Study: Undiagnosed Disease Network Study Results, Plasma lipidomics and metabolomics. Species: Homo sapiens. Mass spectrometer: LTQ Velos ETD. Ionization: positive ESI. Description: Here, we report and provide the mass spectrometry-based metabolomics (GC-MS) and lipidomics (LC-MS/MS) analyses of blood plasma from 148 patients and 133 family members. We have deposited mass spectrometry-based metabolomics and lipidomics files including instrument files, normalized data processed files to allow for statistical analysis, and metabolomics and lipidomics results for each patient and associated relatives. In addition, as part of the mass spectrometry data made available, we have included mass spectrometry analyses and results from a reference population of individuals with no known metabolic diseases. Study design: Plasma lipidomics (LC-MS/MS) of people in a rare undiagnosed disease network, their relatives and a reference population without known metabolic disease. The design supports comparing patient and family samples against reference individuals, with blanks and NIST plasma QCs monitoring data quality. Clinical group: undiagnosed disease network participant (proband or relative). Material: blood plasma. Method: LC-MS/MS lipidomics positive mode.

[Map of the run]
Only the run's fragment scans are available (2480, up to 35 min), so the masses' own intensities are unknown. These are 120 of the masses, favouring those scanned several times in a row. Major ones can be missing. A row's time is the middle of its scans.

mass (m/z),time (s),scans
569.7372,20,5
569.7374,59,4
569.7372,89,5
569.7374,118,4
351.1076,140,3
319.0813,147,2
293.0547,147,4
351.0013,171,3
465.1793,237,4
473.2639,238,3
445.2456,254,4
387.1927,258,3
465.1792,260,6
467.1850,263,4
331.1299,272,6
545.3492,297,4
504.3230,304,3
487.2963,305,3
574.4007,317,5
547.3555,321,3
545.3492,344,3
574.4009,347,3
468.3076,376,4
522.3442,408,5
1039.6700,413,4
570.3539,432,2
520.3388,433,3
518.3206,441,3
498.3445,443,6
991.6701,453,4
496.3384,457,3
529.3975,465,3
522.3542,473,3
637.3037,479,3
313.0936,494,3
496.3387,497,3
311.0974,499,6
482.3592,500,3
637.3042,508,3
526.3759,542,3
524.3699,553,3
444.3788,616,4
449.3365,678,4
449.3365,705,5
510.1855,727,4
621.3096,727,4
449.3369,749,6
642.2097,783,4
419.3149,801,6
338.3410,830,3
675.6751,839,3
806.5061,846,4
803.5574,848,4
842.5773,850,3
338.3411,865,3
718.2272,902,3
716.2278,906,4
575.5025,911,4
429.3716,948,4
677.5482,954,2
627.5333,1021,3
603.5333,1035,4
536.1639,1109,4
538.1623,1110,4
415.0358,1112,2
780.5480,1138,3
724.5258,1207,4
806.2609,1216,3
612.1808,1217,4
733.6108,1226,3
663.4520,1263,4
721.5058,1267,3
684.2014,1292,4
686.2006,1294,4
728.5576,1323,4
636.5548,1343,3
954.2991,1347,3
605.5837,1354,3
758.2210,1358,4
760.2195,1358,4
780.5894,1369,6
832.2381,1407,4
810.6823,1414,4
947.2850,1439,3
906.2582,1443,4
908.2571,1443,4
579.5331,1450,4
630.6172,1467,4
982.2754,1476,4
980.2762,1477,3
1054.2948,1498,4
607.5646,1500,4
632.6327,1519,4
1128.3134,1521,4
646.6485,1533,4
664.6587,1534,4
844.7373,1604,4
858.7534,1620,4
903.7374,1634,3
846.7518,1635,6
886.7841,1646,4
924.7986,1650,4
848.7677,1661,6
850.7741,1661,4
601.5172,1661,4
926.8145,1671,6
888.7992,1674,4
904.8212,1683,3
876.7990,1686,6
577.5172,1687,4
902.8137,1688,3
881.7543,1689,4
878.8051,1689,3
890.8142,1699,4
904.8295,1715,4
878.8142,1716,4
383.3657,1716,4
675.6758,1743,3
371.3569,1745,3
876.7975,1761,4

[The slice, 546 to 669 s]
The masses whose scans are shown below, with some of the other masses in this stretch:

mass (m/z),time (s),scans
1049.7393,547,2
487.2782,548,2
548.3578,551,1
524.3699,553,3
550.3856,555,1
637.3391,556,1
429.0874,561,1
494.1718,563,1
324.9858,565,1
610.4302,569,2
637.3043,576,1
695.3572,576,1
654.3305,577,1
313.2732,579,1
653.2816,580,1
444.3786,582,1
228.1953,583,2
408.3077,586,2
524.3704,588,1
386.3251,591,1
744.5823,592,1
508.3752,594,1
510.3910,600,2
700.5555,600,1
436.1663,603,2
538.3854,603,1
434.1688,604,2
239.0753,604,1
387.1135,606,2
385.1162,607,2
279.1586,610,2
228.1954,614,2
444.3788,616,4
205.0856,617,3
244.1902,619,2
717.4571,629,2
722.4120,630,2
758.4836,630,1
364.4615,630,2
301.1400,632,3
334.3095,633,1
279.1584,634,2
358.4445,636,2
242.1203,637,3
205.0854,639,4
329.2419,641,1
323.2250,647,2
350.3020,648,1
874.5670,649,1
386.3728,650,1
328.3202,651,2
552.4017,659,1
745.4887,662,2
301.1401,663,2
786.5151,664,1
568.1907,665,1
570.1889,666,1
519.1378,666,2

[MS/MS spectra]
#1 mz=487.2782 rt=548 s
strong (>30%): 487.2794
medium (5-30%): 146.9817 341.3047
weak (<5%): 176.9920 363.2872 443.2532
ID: Ion C23H45NaO7P+, likely [M+Na]+ of C23H45O7P; structure open.
Peaks:
- 487.2794: precursor
- 443.2532: C21H41NaO6P+ (loss of C2H4O)
- 341.3047: C21H41O3+
- 146.9817: C2H5NaO4P+
Structure candidates for C23H45O7P [M+Na]+, most likely first:
- 0.19 CCCCCCCCCCCCCCCCCC(=O)OCC(O)COP1(=O)OCCO1 (in silico)
- 0.81 something else

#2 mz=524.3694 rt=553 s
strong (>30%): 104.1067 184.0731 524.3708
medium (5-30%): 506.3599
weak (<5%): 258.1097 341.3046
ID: Lipid: LPC 18:0 (C26H54NO7P, [M+H]+).
Peaks:
- 524.3708: precursor
- 506.3599: C26H53NO6P+ (loss of H2O)
- 184.0731: C5H15NO4P+
- 104.1067: C5H14NO+

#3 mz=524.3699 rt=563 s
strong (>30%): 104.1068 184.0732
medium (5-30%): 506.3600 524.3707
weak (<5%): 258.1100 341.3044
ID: lysophosphatidylcholine; LPC 18:0; C26H54NO7P; [M+H]+. Branching and the place of the chain on the backbone are not determined.
Peaks:
- 524.3707: precursor
- 506.3600: C26H53NO6P+ (loss of H2O)
- 184.0732: C5H15NO4P+
- 104.1068: C5H14NO+

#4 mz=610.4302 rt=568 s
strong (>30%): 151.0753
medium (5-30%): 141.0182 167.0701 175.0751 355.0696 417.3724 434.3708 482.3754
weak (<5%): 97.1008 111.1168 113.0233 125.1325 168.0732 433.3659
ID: Ion C34H60NO8+, likely [M+NH4]+ of C34H56O8; structure open.
Peaks:
- 417.3724: C28H49O2+
- 175.0751: C11H11O2+
- 167.0701: C9H11O3+
- 151.0753: C9H11O2+
- 141.0182: C6H5O4+
Structure candidates for C34H56O8 [M+NH4]+, most likely first:
- 0.14 Cc1c(OC2OC(C(=O)O)C(O)C(O)C2O)cc2c(c1C)OC(C)(CCCC(C)CCCC(C)CCCC(C)C)CC2 (in silico)
- 0.86 something else

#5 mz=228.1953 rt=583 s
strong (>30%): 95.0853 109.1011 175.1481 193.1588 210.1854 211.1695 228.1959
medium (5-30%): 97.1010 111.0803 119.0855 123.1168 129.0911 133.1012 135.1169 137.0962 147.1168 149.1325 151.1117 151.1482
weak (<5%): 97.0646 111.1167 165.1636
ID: Ion formula C13H26NO2+; adduct and structure open. Class: Fatty Acyls.
Peaks:
- 228.1959: precursor
- 211.1695: C13H23O2+ (loss of NH3)
- 210.1854: C13H24NO+ (loss of H2O)
- 193.1588: C13H21O+ (loss of H2O + NH3)
- 175.1481: C13H19+ (loss of 2 H2O + NH3)
- 165.1636: C12H21+ (loss of CH5NO2)
- 151.1482: C11H19+ (loss of C2H7NO2)
- 151.1117: C10H15O+
- 149.1325: C11H17+
- 147.1168: C11H15+
- 135.1169: C10H15+
- 133.1012: C10H13+
- 129.0911: C7H13O2+ (loss of C6H13N)
- 123.1168: C9H15+
- 119.0855: C9H11+
- 111.1167: C8H15+
- 111.0803: C7H11O+
- 109.1011: C8H13+
- 97.1010: C7H13+
- 97.0646: C6H9O+
- 95.0853: C7H11+

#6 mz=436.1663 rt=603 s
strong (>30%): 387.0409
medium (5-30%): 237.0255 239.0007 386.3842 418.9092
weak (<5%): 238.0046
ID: Ion formula probably C24H23FN3O4+. This scan alone may not settle the call. Much of the strong signal is not assigned to this ion.

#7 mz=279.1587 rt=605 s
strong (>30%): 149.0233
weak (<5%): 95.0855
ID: Tentatively Dibutyl phthalate, CCCCOC(=O)c1ccccc1C(=O)OCCCC or a related isomer (C16H22O4, [M+H]+).
Peaks:
- 149.0233: C8H5O3+

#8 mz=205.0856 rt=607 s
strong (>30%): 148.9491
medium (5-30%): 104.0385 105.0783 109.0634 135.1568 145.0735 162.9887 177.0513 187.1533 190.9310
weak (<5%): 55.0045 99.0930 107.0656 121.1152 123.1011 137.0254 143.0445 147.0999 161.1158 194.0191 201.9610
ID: Ion formula probably C12H13O3+. This scan alone may not settle the call. Much of the strong signal is not assigned to this ion.

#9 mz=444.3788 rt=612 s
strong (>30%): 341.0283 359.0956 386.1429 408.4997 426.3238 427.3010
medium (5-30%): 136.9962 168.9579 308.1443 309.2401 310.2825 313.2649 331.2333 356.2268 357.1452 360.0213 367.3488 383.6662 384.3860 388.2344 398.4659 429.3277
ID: Likely siloxane background ion. This scan alone may not settle the call.

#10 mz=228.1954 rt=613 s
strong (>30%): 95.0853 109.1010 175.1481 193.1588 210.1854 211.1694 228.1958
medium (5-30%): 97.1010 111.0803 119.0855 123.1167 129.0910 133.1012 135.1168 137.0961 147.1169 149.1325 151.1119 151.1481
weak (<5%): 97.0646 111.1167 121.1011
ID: Ion formula C13H26NO2+; adduct and structure open.
Peaks:
- 228.1958: precursor
- 211.1694: C13H23O2+ (loss of NH3)
- 210.1854: C13H24NO+ (loss of H2O)
- 193.1588: C13H21O+ (loss of H2O + NH3)
- 175.1481: C13H19+ (loss of 2 H2O + NH3)
- 151.1481: C11H19+ (loss of C2H7NO2)
- 151.1119: C10H15O+
- 149.1325: C11H17+
- 147.1169: C11H15+
- 135.1168: C10H15+
- 133.1012: C10H13+
- 129.0910: C7H13O2+ (loss of C6H13N)
- 123.1167: C9H15+
- 121.1011: C9H13+
- 119.0855: C9H11+
- 111.1167: C8H15+
- 111.0803: C7H11O+
- 109.1010: C8H13+
- 97.1010: C7H13+
- 97.0646: C6H9O+
- 95.0853: C7H11+

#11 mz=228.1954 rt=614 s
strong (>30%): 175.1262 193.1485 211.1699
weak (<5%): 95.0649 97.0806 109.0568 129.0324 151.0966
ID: Ion formula probably C13H26NO2+. This scan alone may not settle the call. Much of the strong signal is not assigned to this ion.

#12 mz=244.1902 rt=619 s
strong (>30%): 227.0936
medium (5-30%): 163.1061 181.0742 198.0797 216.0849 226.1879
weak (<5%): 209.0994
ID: Ion formula C13H26NO3+; adduct and structure open. This scan alone may not settle the call. Much of the strong signal is not assigned to this ion.

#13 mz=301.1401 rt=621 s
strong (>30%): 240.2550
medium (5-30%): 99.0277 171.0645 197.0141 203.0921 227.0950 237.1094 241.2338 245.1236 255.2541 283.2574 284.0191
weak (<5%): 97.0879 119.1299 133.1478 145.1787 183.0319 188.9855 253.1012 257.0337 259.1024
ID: Ion formula probably C16H22NaO4+. This scan alone may not settle the call.

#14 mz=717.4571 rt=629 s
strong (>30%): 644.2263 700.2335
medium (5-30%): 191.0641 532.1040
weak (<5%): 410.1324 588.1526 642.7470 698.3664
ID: Ion formula probably C42H61N4O6+. This scan alone may not settle the call. Much of the strong signal is not assigned to this ion.

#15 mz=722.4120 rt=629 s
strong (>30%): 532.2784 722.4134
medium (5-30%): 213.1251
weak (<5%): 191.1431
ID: [M+Na]+ of C42H57N3O6; best candidate, uncertain: Antioxidant TH-1790, Cc1cc(C(C)(C)C)c(O)c(C)c1Cn1c(=O)n(Cc2c(C)cc(C(C)(C)C)c(O)c2C)c(=O)n(Cc2c(C)cc(C(C)(C)C)c(O)c2C)c1=O. Class: Benzene and substituted derivatives.
Peaks:
- 722.4134: precursor
- 213.1251: C13H18NaO+
- 191.1431: C13H19O+
Structure candidates for C42H57N3O6 [M+Na]+, most likely first:
- 0.57 Antioxidant TH-1790, Cc1cc(C(C)(C)C)c(O)c(C)c1Cn1c(=O)n(Cc2c(C)cc(C(C)(C)C)c(O)c2C)c(=O)n(Cc2c(C)cc(C(C)(C)C)c(O)c2C)c1=O
- 0.04 CCc1cc(Cn2c(=O)n(Cc3cc(CC)c(O)c(C(C)(C)C)c3)c(=O)n(Cc3cc(CC)c(O)c(C(C)(C)C)c3)c2=O)cc(C(C)(C)C)c1O
- 0.04 CC(C)c1cc(Cn2c(=O)n(Cc3cc(C(C)C)c(O)c(C(C)C)c3)c(=O)n(Cc3cc(C(C)C)c(O)c(C(C)C)c3)c2=O)cc(C(C)C)c1O
- 0.35 something else

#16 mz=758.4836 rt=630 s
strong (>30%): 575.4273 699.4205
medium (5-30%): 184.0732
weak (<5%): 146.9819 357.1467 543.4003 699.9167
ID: Ion formula probably C44H64N5O6+. This ion alone may not settle the call.
Peaks:
- 575.4273: C33H57N3O5+•

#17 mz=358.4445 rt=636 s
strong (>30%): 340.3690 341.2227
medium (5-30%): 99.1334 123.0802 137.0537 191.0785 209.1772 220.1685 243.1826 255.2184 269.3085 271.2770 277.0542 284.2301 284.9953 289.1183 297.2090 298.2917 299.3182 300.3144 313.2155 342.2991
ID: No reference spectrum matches. No confident formula. Fragments with one fitting formula: 123.0802 C8H11O+.

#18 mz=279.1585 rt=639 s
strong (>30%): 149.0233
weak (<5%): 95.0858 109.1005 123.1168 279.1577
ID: Tentatively Dibutyl phthalate, CCCCOC(=O)c1ccccc1C(=O)OCCCC or a related isomer (C16H22O4, [M+H]+).
Peaks:
- 279.1577: precursor
- 149.0233: C8H5O3+

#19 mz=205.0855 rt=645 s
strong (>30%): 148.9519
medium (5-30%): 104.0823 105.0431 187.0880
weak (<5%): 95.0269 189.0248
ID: Ion formula probably C12H13O3+. This scan alone may not settle the call. Much of the strong signal is not assigned to this ion.

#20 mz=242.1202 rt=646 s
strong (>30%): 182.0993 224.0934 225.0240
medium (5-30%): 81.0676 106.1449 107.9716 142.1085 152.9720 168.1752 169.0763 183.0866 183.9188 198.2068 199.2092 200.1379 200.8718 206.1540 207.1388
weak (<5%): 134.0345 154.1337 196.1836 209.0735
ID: Ion formula probably C12H20NO2S+. This scan alone may not settle the call. Much of the strong signal is not assigned to this ion.

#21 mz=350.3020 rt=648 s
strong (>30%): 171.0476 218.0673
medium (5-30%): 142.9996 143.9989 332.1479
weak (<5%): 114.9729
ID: Ion formula C20H41NNaO2+; adduct and structure open. This ion alone may not settle the call. Much of the strong signal is not assigned to this ion.

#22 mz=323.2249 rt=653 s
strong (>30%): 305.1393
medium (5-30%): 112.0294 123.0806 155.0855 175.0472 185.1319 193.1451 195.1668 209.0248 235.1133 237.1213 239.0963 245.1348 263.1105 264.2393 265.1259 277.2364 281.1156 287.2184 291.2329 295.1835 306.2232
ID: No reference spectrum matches. No confident formula. Fragments with one fitting formula: 123.0806 C8H11O+.

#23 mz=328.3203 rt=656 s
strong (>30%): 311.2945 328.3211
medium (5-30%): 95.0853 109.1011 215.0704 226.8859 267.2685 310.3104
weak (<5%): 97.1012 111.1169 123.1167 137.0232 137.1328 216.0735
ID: Tentatively NAE 18:0, CCCCCCCCCCCCCCCCCC(=O)NCCO or a related isomer (C20H41NO2, [M+H]+).
Peaks:
- 328.3211: precursor
- 311.2945: C20H39O2+ (loss of NH3)
- 310.3104: C20H40NO+ (loss of H2O)
- 267.2685: C18H35O+ (loss of C2H7NO)
- 123.1167: C9H15+
- 109.1011: C8H13+
- 97.1012: C7H13+
- 95.0853: C7H11+

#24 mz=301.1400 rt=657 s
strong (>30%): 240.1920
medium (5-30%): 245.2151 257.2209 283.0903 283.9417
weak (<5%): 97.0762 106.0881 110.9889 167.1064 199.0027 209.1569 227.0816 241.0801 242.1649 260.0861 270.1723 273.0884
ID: Ion formula probably C16H22NaO4+. This scan alone may not settle the call.

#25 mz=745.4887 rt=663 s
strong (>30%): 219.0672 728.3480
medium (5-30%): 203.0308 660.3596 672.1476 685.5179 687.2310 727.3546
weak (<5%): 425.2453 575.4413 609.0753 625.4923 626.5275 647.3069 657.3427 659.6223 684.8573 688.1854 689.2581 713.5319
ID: Ion formula probably C44H65N4O6+. This ion alone may not settle the call.
Peaks:
- 575.4413: C34H59N2O5+
- 219.0672: C13H7N4+

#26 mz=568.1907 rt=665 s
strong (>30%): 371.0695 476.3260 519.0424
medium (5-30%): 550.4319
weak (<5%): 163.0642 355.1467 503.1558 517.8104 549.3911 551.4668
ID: Likely siloxane background ion. This scan alone may not settle the call.

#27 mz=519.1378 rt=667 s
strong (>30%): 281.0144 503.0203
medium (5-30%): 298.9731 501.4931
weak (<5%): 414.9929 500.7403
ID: Likely siloxane background ion. This scan alone may not settle the call.

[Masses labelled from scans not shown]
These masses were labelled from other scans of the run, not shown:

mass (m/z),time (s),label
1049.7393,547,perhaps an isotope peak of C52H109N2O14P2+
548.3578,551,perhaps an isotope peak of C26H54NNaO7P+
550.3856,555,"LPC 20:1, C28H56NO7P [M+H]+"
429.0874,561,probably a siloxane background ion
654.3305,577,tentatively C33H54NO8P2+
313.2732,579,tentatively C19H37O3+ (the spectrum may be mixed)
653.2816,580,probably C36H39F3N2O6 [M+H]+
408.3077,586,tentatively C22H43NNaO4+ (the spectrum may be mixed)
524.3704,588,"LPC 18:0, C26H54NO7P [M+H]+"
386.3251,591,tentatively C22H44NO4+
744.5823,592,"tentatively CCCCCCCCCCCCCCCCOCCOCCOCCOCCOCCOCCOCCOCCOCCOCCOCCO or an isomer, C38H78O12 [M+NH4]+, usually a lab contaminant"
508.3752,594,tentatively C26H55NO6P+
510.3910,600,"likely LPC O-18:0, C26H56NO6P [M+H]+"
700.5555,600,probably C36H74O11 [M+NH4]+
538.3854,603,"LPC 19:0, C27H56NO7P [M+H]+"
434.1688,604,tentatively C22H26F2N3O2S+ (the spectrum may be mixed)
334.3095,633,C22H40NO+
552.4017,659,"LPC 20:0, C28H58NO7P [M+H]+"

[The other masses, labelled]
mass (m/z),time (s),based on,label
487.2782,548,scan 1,probably C23H45O7P [M+Na]+
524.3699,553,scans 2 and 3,"LPC 18:0, C26H54NO7P [M+H]+"
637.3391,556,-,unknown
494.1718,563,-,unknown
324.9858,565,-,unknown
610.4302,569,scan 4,probably C34H56O8 [M+NH4]+
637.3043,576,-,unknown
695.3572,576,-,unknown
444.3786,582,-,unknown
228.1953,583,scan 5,C13H26NO2+
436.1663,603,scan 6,tentatively C24H23FN3O4+ (the spectrum may be mixed)
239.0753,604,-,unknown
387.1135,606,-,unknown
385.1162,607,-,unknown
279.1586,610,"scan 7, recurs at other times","tentatively Dibutyl phthalate or an isomer, C16H22O4 [M+H]+, usually a lab contaminant (perhaps background, or a peak's tail)"
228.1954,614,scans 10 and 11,C13H26NO2+
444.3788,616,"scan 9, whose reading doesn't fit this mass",unknown
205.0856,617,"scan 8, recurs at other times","tentatively C12H13O3+ (the spectrum may be mixed) (perhaps background, or a peak's tail)"
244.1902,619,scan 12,probably C13H26NO3+ (the spectrum may be mixed)
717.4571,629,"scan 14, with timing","probably [M+NH4]+ of the molecule that gives 722.4120 (tentatively Antioxidant TH-1790), usually a lab contaminant"
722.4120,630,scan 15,"tentatively Antioxidant TH-1790, C42H57N3O6 [M+Na]+, usually a lab contaminant"
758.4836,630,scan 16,tentatively C44H64N5O6+
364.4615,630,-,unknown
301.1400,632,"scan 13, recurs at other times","tentatively C16H22NaO4+ (perhaps background, or a peak's tail)"
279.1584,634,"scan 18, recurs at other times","tentatively Dibutyl phthalate or an isomer, C16H22O4 [M+H]+, usually a lab contaminant (perhaps background, or a peak's tail)"
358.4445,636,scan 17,unknown
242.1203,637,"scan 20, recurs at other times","tentatively C12H20NO2S+ (the spectrum may be mixed) (perhaps background, or a peak's tail)"
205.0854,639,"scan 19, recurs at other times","tentatively C12H13O3+ (the spectrum may be mixed) (perhaps background, or a peak's tail)"
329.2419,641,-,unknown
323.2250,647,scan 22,unknown
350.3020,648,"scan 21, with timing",probably [M+Na]+ of the molecule that gives 328.3202 (tentatively NAE 18:0 or an isomer)
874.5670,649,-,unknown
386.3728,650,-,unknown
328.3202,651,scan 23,"tentatively NAE 18:0 or an isomer, C20H41NO2 [M+H]+"
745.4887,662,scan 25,tentatively C44H65N4O6+
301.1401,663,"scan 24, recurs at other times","tentatively C16H22NaO4+ (perhaps background, or a peak's tail)"
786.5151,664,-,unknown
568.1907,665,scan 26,probably a siloxane background ion
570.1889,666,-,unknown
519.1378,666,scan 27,probably a siloxane background ion

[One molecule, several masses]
- At 630 s, 2 masses probably come from one molecule, tentatively Antioxidant TH-1790 (C42H57N3O6), usually a lab contaminant: 722.4120 [M+Na]+ and 717.4571 [M+NH4]+.
- At 651 s, 2 masses probably come from one molecule, tentatively NAE 18:0 or an isomer (C20H41NO2): 328.3202 [M+H]+ and 350.3020 [M+Na]+.